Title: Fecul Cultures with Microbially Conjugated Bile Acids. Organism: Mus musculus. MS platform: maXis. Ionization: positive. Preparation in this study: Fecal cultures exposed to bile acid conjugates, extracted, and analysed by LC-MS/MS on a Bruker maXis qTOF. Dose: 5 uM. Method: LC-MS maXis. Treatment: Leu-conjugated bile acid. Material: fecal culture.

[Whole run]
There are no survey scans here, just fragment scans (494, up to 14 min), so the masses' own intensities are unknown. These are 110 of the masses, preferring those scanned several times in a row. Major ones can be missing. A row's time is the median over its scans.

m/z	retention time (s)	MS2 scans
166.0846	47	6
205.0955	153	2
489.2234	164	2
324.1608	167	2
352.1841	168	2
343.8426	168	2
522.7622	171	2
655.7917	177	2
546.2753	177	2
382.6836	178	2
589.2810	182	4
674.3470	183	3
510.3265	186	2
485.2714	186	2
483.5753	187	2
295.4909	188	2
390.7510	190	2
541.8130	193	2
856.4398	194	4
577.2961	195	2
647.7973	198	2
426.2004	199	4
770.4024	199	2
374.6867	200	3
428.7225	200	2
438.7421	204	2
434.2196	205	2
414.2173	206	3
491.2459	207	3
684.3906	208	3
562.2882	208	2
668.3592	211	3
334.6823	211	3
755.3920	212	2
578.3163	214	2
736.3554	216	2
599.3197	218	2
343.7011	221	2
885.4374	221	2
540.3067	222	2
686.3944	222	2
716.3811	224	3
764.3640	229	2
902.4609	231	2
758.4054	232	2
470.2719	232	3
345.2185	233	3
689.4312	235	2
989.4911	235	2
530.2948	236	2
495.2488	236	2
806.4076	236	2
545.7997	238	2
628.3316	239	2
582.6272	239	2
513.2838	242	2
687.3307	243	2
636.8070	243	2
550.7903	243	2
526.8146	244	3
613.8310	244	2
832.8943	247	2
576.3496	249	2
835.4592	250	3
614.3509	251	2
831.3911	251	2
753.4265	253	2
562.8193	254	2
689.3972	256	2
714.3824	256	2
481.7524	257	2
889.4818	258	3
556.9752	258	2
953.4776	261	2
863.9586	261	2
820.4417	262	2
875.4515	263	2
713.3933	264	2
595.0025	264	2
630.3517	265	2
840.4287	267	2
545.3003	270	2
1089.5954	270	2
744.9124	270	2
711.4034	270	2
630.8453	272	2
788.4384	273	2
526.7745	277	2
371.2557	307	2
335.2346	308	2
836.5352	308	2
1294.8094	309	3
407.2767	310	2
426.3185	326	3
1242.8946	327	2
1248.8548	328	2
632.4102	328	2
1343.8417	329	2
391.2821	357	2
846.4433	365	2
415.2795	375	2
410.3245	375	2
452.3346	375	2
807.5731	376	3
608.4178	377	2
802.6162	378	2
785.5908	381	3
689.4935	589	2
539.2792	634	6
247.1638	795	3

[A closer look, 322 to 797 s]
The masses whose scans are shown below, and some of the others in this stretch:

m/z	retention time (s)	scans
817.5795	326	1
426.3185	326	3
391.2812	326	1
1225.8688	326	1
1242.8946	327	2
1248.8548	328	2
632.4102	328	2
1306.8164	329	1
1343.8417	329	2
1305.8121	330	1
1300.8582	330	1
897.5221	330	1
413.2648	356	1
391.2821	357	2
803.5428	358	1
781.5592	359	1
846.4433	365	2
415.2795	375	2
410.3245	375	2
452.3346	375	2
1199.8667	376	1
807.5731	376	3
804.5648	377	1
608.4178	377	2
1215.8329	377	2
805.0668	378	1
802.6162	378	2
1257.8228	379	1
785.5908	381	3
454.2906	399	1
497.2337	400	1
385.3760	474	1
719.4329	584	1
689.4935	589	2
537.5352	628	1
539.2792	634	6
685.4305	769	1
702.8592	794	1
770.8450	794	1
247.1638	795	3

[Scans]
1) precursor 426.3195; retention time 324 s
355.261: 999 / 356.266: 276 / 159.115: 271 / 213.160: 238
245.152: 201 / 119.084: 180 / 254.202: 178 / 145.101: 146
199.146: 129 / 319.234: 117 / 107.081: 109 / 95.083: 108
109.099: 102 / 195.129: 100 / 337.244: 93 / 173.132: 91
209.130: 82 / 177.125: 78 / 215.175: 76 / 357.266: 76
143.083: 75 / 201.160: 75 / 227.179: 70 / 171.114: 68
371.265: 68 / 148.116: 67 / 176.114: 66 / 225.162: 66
cholic acid, CC(CCC(=O)O)C1CCC2C3C(O)CC4CC(O)CCC4(C)C3CC(O)C12C or a close isomer (C24H40O5, [M+NH4]+). Likely class: Steroids and steroid derivatives.
Peaks: 95.083 C7H11+ | 109.099 C8H13+ | 119.084 C9H11+ | 143.083 C11H11+ | 145.101 C11H13+ | 159.115 C12H15+ | 171.114 C13H15+ | 173.132 C13H17+ | 177.125 C12H17O+ | 199.146 C15H19+ | 209.130 C16H17+ | 213.160 C16H21+ | 225.162 C17H21+ | 227.179 C17H23+ | 355.261 C24H35O2+
Ranked candidates for C24H40O5 [M+NH4]+: cholic acid, CC(CCC(=O)O)C1CCC2C3C(O)CC4CC(O)CCC4(C)C3CC(O)C12C: 0.48 | 1,3,12-Trihydroxycholan-24-oic acid, CC(CCC(=O)O)C1CCC2C3CCC4CC(O)CC(O)C4(C)C3CC(O)C12C: 0.07 | Muricholic acid, CC(CCC(=O)O)C1CCC2C3C(O)C(O)C4CC(O)CCC4(C)C3CCC12C: 0.06 | avicholic acid, CC(CCC(=O)O)C1C(O)CC2C3C(O)CC4CC(O)CCC4(C)C3CCC21C: 0.06 | CC(CCC(=O)O)C1CCC2C3C(O)CC4CC(O)CCC4(C)C3C(O)CC12C: 0.05 | other: 0.28

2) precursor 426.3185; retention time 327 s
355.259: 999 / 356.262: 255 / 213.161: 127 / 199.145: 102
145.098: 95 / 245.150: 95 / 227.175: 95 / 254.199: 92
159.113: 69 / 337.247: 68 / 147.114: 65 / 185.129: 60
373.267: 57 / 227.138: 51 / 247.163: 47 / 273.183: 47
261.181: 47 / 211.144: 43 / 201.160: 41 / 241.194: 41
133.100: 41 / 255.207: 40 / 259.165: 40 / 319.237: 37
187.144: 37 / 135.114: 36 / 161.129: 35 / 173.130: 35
Putatively cholic acid (C24H40O5, [M+NH4]+): CC(CCC(=O)O)C1CCC2C3C(O)CC4CC(O)CCC4(C)C3CC(O)C12C. (Steroids and steroid derivatives).
Peaks: 133.100 C10H13+ | 135.114 C10H15+ | 147.114 C11H15+ | 173.130 C13H17+ | 185.129 C14H17+ | 199.145 C15H19+ | 201.160 C15H21+ | 213.161 C16H21+ | 227.175 C17H23+ | 337.247 C24H33O+ | 355.259 C24H35O2+

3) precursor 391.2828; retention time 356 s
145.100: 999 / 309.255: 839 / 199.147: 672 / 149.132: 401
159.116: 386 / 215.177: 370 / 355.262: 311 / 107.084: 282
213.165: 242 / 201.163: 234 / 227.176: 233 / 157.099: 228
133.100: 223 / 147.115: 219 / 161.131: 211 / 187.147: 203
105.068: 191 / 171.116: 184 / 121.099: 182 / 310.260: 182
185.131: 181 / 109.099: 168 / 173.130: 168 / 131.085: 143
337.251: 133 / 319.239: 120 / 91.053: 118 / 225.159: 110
Tentative: 12-Ketolithocholic acid (C24H38O4, [M+H]+), CC(CCC(=O)O)C1CCC2C3CCC4CC(O)CCC4(C)C3CC(=O)C12C, or a close isomer. Class: Steroids and steroid derivatives.
Peaks: 91.053 C7H7+ | 105.068 C8H9+ | 107.084 C8H11+ | 109.099 C8H13+ | 121.099 C9H13+ | 131.085 C10H11+ | 133.100 C10H13+ | 145.100 C11H13+ | 147.115 C11H15+ | 149.132 C11H17+ | 157.099 C12H13+ | 159.116 C12H15+ | 161.131 C12H17+ | 171.116 C13H15+ | 173.130 C13H17+ | 185.131 C14H17+ | 187.147 C14H19+ | 199.147 C15H19+ | 201.163 C15H21+ | 215.177 C16H23+ | 227.176 C17H23+ | 355.262 C24H35O2+ (2 H2O lost)

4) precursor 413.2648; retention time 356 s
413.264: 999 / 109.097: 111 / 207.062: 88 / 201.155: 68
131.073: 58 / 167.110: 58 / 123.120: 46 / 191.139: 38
Comes out with scan 3, and together they fit one molecule, C24H38O4, as [M+H]+ there and [M+Na]+ here. That would make the ion C24H38NaO4+.
Peaks: 191.139 C11H20NaO+ | 413.264 C24H38NaO4+ precursor
Ranked candidates for C24H38O4 [M+Na]+: antroquinonol, COC1=C(OC)C(O)C(CC=C(C)CCC=C(C)CCC=C(C)C)C(C)C1=O: 0.31 | other: 0.69

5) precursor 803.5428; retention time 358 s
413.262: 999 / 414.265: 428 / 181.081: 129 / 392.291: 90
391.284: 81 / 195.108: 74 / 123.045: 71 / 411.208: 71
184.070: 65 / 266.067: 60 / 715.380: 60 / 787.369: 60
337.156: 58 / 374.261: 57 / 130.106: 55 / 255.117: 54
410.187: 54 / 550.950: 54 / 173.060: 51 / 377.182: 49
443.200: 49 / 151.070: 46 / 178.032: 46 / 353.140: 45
Appears at about the same time as scan 3, and the two masses fit one molecule, C24H38O4, as [M+H]+ there and [2M+Na]+ here. So this ion is probably C48H76NaO8+.
Peaks: 181.081 C8H14NaO3+ | 255.117 C11H20NaO5+ | 391.284 C24H39O4+

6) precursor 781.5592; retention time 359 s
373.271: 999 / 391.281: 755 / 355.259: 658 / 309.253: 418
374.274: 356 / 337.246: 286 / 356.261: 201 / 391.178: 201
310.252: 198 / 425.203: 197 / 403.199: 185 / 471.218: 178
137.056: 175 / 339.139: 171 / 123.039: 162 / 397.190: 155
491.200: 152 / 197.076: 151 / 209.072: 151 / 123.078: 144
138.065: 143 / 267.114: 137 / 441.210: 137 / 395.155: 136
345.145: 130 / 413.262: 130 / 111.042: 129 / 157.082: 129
Comes out with scan 3, and together they fit one molecule, C24H38O4, as [M+H]+ there and [2M+H]+ here. So this ion is probably C48H77O8+.
Peaks: 111.042 C6H7O2+ | 267.114 C21H15+ | 309.253 C23H33+ | 339.139 C17H23O7+ | 345.145 C23H21O3+ | 355.259 C24H35O2+ | 373.271 C24H37O3+ | 391.281 C24H39O4+ | 397.190 C31H25+ | 403.199 C30H27O+ | 413.262 C26H37O4+

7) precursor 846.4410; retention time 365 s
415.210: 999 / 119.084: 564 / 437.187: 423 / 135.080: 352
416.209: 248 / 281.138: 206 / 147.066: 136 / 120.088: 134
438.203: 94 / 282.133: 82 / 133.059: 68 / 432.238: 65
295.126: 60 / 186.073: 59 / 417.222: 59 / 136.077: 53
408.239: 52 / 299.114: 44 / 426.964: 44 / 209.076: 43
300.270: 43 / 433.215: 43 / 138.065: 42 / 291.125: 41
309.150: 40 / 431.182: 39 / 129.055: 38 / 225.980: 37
Ion formula probably C48H64NO12+. This ion alone may not settle the call.
Peaks: 119.084 C9H11+ | 135.080 C9H11O+ | 186.073 C8H12NO4+ | 282.133 C14H20NO5+ | 416.209 C16H34NO11+ | 417.222 C24H33O6+ | 437.187 C33H25O+ | 438.203 C29H28NO3+

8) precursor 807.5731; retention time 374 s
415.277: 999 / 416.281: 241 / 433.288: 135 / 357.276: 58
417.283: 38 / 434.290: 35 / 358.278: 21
The ion is C48H80NaO8+.

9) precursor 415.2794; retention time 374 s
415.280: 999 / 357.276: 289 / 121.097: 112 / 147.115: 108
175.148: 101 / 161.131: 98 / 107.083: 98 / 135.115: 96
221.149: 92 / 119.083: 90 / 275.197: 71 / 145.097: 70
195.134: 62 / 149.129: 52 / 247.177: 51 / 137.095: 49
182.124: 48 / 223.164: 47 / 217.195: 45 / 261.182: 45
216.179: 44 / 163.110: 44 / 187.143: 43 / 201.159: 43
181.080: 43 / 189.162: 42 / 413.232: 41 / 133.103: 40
C24H40NaO4+; most likely C24H40O4 as [M+Na]+. No structure assigned. Likely class: Steroids and steroid derivatives.
Peaks: 135.115 C10H15+ | 137.095 C9H13O+ | 147.115 C11H15+ | 161.131 C12H17+ | 163.110 C11H15O+ | 175.148 C13H19+ | 181.080 C8H14NaO3+ | 195.134 C10H20NaO2+ | 217.195 C16H25+ | 223.164 C12H24NaO2+ | 415.280 C24H40NaO4+ precursor
Ranked candidates for C24H40O4 [M+Na]+: CC(CCC(=O)O)C1CCC2C3CCC4CC(O)CCC4(C)C3C(O)CC12C: 0.07 | 1beta,3alpha-Dihydroxy-5beta-cholan-24-oic Acid, CC(CCC(=O)O)C1CCC2C3CCC4CC(O)CC(O)C4(C)C3CCC12C: 0.07 | ChenoDeoxyCholic acid, CC(CCC(=O)O)C1CCC2C3C(O)CC4CC(O)CCC4(C)C3CCC12C: 0.06 | Deoxycholic acid, CC(CCC(=O)O)C1CCC2C3CCC4CC(O)CCC4(C)C3CC(O)C12C: 0.06 | 11beta,12beta-Dihydroxy-5beta-cholan-24-oic Acid, CC(CCC(=O)O)C1CCC2C3CCC4CCCCC4(C)C3C(O)C(O)C12C: 0.04 | other: 0.70

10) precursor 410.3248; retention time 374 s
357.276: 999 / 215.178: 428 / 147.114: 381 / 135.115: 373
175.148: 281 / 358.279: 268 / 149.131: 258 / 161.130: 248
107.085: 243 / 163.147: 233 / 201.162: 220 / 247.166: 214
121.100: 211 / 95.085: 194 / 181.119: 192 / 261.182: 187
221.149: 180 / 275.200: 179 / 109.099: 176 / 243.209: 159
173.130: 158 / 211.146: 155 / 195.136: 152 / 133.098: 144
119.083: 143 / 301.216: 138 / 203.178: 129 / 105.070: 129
Comes out with scan 9, and the two masses fit one molecule, C24H40O4, as [M+Na]+ there and [M+NH4]+ here. So this ion is probably C24H44NO4+.
Peaks: 95.085 C7H11+ | 105.070 C8H9+ | 107.085 C8H11+ | 109.099 C8H13+ | 119.083 C9H11+ | 121.100 C9H13+ | 135.115 C10H15+ | 147.114 C11H15+ | 149.131 C11H17+ | 161.130 C12H17+ | 163.147 C12H19+ | 173.130 C13H17+ | 175.148 C13H19+ | 195.136 C12H19O2+ | 201.162 C15H21+ | 203.178 C15H23+ | 211.146 C16H19+ | 215.178 C16H23+ | 357.276 C24H37O2+ (2 H2O + NH3 lost)

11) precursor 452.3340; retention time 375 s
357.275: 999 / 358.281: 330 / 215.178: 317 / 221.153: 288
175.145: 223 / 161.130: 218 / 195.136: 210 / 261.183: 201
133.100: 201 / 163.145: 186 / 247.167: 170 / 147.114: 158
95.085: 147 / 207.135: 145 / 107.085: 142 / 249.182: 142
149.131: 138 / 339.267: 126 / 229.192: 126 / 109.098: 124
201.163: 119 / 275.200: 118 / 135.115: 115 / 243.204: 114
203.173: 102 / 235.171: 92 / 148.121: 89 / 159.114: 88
C26H46NO5+; most likely C26H42O5 as [M+NH4]+. No structure assigned. Likely class: Steroids and steroid derivatives.
Peaks: 95.085 C7H11+ | 107.085 C8H11+ | 133.100 C10H13+ | 135.115 C10H15+ | 147.114 C11H15+ | 149.131 C11H17+ | 159.114 C12H15+ | 161.130 C12H17+ | 175.145 C13H19+ | 195.136 C12H19O2+ | 201.163 C15H21+ | 207.135 C13H19O2+ | 215.178 C16H23+ | 221.153 C14H21O2+ | 229.192 C17H25+ | 247.167 C16H23O2+ | 249.182 C16H25O2+ | 261.183 C17H25O2+ | 275.200 C18H27O2+ | 339.267 C24H35O+ | 357.275 C24H37O2+
Ranked candidates for C26H42O5 [M+NH4]+: CC(=O)OC1CCC2(C)C(CCC3C2CC(O)C2(C)C(C(C)CCC(=O)O)CCC32)C1: 0.26 | CC(=O)OC1CC2C(CCC3CC(O)CCC32C)C2CCC(C(C)CCC(=O)O)C12C: 0.08 | CC(=O)OC1CCC2(C)C(C1)CC(O)C1C2CCC2(C)C(C(C)CCC(=O)O)CCC12: 0.07 | CC(=O)OC1CC2CC(O)CCC2(C)C2CCC3(C)C(C(C)CCC(=O)O)CCC3C12: 0.05 | other: 0.54

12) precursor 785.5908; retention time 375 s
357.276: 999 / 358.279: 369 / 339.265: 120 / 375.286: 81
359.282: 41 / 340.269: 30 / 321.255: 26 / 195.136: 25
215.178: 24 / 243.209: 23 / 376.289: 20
The ion is C48H81O8+. Likely class: Steroids and steroid derivatives.
Peaks: 339.265 C24H35O+ | 357.276 C24H37O2+ | 375.286 C24H39O3+

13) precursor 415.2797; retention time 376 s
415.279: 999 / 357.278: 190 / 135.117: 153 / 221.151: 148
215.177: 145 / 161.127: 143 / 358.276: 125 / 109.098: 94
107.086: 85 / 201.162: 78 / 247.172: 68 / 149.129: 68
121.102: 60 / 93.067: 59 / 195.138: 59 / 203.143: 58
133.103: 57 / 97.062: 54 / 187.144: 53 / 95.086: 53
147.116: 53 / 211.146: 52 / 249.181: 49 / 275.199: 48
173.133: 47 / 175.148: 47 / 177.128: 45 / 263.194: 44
The ion is C24H40NaO4+. Likely class: Steroids and steroid derivatives.
Peaks: 107.086 C8H11+ | 135.117 C10H15+ | 147.116 C11H15+ | 175.148 C13H19+ | 195.138 C12H19O2+ | 201.162 C15H21+ | 211.146 C16H19+ | 263.194 C15H28NaO2+ | 275.199 C18H27O2+ | 357.278 C24H37O2+ | 415.279 C24H40NaO4+ precursor

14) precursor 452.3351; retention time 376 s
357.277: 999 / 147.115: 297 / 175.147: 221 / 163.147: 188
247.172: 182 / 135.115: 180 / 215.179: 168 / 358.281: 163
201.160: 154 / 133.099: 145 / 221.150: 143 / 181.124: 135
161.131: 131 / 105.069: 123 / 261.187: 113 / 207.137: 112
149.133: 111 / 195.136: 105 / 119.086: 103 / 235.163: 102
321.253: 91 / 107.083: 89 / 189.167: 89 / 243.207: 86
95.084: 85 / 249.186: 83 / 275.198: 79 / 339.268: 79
C26H46NO5+; most likely C26H42O5 as [M+NH4]+. No structure assigned. Likely class: Steroids and steroid derivatives.
Peaks: 95.084 C7H11+ | 105.069 C8H9+ | 107.083 C8H11+ | 119.086 C9H11+ | 133.099 C10H13+ | 135.115 C10H15+ | 147.115 C11H15+ | 149.133 C11H17+ | 161.131 C12H17+ | 163.147 C12H19+ | 175.147 C13H19+ | 195.136 C12H19O2+ | 207.137 C13H19O2+ | 215.179 C16H23+ | 221.150 C14H21O2+ | 243.207 C18H27+ | 275.198 C18H27O2+ | 321.253 C24H33+ | 339.268 C24H35O+ | 357.277 C24H37O2+
Ranked candidates for C26H42O5 [M+NH4]+: CC(=O)OC1CCC2(C)C(C1)CC(O)C1C2CCC2(C)C(C(C)CCC(=O)O)CCC12: 0.08 | CC(=O)OC1CC2CC(O)CCC2(C)C2CCC3(C)C(C(C)CCC(=O)O)CCC3C12: 0.07 | CC(=O)OC1CC2C(CCC3CC(O)CCC32C)C2CCC(C(C)CCC(=O)O)C12C: 0.03 | other: 0.82

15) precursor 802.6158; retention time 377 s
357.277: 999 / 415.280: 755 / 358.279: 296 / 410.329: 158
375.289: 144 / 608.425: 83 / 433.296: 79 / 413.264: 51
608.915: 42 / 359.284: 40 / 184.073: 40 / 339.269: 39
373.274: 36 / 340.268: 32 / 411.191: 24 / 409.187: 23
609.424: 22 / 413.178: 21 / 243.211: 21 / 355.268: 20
Appears at about the same time as scan 9, and the two masses fit one molecule, C24H40O4, as [M+Na]+ there and [2M+NH4]+ here. That would make the ion C48H84NO8+.
Peaks: 357.277 C24H37O2+ | 413.264 C26H37O4+ | 415.280 C26H39O4+

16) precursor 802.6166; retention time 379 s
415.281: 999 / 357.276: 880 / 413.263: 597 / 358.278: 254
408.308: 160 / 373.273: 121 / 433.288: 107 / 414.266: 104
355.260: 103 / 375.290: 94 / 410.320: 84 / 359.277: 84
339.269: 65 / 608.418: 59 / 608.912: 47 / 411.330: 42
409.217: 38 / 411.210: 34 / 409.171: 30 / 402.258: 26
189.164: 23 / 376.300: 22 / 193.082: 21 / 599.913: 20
Elutes with scan 9, and the two masses fit one molecule, C24H40O4, as [M+Na]+ there and [2M+NH4]+ here. That would make the ion C48H84NO8+.
Peaks: 355.260 C24H35O2+ | 357.276 C24H37O2+ | 408.308 C24H42NO4+ | 410.320 C24H44NO4+ | 413.263 C26H37O4+ | 415.281 C26H39O4+

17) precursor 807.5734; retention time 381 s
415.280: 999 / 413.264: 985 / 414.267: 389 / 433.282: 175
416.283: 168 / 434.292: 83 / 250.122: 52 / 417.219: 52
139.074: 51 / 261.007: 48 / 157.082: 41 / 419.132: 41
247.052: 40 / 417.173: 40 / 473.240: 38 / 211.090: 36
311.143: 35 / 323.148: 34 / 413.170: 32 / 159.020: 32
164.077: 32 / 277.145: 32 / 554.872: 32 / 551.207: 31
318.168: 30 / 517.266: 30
Appears at about the same time as scan 9, and the two masses fit one molecule, C24H40O4, as [M+Na]+ there and [2M+Na]+ here. That would make the ion C48H80NaO8+.
Peaks: 139.074 C8H11O2+ | 157.082 C6H14NaO3+

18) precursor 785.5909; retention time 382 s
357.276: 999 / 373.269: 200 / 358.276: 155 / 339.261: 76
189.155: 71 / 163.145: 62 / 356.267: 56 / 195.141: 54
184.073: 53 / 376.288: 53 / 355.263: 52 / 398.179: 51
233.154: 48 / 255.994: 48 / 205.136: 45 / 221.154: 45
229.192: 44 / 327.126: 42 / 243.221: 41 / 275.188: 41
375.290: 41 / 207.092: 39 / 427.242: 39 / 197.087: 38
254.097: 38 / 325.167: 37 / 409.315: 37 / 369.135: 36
The ion is C48H81O8+.
Peaks: 163.145 C12H19+ | 229.192 C17H25+ | 355.263 C24H35O2+ | 357.276 C24H37O2+ | 373.269 C24H37O3+

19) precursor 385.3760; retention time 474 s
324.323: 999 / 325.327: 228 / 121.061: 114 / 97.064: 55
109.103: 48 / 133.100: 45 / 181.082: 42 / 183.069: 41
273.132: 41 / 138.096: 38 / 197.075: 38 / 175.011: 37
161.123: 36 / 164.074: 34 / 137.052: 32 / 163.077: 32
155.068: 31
Tentatively N,N-dimethyl-3-(octadecanoylamino)propan-1-amine oxide, CCCCCCCCCCCCCCCCCC(=O)NCCC[N+](C)(C)[O-] or a related isomer (C23H48N2O2, [M+H]+). A better scan would help confirm this.
Peaks: 97.064 C6H9O+ | 133.100 C10H13+ | 324.323 C21H42NO+ (C2H7NO lost)

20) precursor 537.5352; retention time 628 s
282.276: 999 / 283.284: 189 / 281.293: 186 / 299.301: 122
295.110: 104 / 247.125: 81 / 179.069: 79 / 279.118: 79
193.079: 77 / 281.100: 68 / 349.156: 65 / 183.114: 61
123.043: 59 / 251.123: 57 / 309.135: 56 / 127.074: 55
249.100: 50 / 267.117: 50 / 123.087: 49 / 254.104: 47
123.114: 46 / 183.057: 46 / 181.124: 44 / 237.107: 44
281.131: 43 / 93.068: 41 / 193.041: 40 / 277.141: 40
C34H69N2O2+; most likely C34H68N2O2 as [M+H]+. No structure assigned. A better scan would help confirm this.
Peaks: 93.068 C7H9+ | 123.043 C7H7O2+ | 123.114 C9H15+ | 127.074 C7H11O2+ | 281.293 C18H37N2+ | 282.276 C18H36NO+ | 299.301 C18H39N2O+
Ranked candidates for C34H68N2O2 [M+H]+: N-[2-(hexadecanoylamino)ethyl]hexadecanamide, CCCCCCCCCCCCCCCC(=O)NCCNC(=O)CCCCCCCCCCCCCCC: 0.25 | 2-hexyl-N-[2-(2-hexyldecanoylamino)ethyl]decanamide, CCCCCCCCC(CCCCCC)C(=O)NCCNC(=O)C(CCCCCC)CCCCCCCC: 0.03 | other: 0.72

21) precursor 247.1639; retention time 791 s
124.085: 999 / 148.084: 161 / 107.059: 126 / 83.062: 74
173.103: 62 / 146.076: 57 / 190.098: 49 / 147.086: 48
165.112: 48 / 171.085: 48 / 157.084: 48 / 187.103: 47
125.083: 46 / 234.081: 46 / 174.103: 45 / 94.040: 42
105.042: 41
Ion formula probably C12H19N6+. A better scan would help confirm this.
Peaks: 94.040 C4H4N3+ | 107.059 C6H7N2+ | 124.085 C6H10N3+ | 165.112 C8H13N4+ (C4H6N2 lost)

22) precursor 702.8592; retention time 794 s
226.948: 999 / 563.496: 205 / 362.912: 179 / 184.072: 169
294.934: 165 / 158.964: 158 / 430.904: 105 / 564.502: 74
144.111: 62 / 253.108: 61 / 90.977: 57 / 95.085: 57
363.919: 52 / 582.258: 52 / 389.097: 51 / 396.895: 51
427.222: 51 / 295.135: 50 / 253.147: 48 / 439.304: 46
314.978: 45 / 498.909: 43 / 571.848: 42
Likely salt cluster ion. A better scan would help confirm this.

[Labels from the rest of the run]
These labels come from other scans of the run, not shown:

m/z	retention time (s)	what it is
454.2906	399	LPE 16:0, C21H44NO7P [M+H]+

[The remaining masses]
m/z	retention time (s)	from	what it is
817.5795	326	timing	probably [2M+H]+ of the molecule that gives 426.3185 (cholic acid or an isomer)
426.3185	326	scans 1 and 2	cholic acid or an isomer, C24H40O5 [M+NH4]+
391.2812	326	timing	probably [M+H-H2O]+ of the molecule that gives 426.3185 (cholic acid or an isomer)
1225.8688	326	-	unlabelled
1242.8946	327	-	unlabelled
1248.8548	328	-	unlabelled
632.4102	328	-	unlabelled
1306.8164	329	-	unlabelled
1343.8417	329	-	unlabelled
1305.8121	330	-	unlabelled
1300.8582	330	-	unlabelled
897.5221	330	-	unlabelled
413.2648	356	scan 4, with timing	probably [M+Na]+ of the molecule that gives 391.2821 (tentatively 12-Ketolithocholic acid or an isomer)
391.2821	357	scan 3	tentatively 12-Ketolithocholic acid or an isomer, C24H38O4 [M+H]+
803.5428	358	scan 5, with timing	probably [2M+Na]+ of the molecule that gives 391.2821 (tentatively 12-Ketolithocholic acid or an isomer)
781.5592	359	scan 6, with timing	probably [2M+H]+ of the molecule that gives 391.2821 (tentatively 12-Ketolithocholic acid or an isomer)
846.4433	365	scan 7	tentatively C48H64NO12+
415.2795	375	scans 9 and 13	probably C24H40O4 [M+Na]+
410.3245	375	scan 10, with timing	probably [M+NH4]+ of the molecule that gives 415.2795 (C24H40O4)
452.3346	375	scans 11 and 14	probably C26H42O5 [M+NH4]+
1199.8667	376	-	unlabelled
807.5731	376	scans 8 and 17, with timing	probably [2M+Na]+ of the molecule that gives 415.2795 (C24H40O4)
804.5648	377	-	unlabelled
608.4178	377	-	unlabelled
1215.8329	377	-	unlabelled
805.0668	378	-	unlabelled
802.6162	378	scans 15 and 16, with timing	probably [2M+NH4]+ of the molecule that gives 415.2795 (C24H40O4)
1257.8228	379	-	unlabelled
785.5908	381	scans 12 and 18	C48H81O8+
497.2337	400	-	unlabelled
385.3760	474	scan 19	tentatively N,N-dimethyl-3-(octadecanoylamino)propan-1-amine oxide or an isomer, C23H48N2O2 [M+H]+, usually a lab contaminant
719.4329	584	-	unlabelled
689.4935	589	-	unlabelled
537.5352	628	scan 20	probably C34H68N2O2 [M+H]+
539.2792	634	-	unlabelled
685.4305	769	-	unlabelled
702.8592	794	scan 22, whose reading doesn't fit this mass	unlabelled
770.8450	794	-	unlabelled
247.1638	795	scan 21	tentatively C12H19N6+

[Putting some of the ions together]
- At 326 s, 3 masses probably come from one molecule, cholic acid or an isomer (C24H40O5): 426.3185 [M+NH4]+, 391.2812 [M+H-H2O]+ and 817.5795 [2M+H]+.
- At 357 s, 4 masses probably come from one molecule, tentatively 12-Ketolithocholic acid or an isomer (C24H38O4): 391.2821 [M+H]+, 413.2648 [M+Na]+, 781.5592 [2M+H]+ and 803.5428 [2M+Na]+.
- At 375 s, 4 masses probably come from one molecule, C24H40O4: 415.2795 [M+Na]+, 410.3245 [M+NH4]+, 807.5731 [2M+Na]+ and 802.6162 [2M+NH4]+.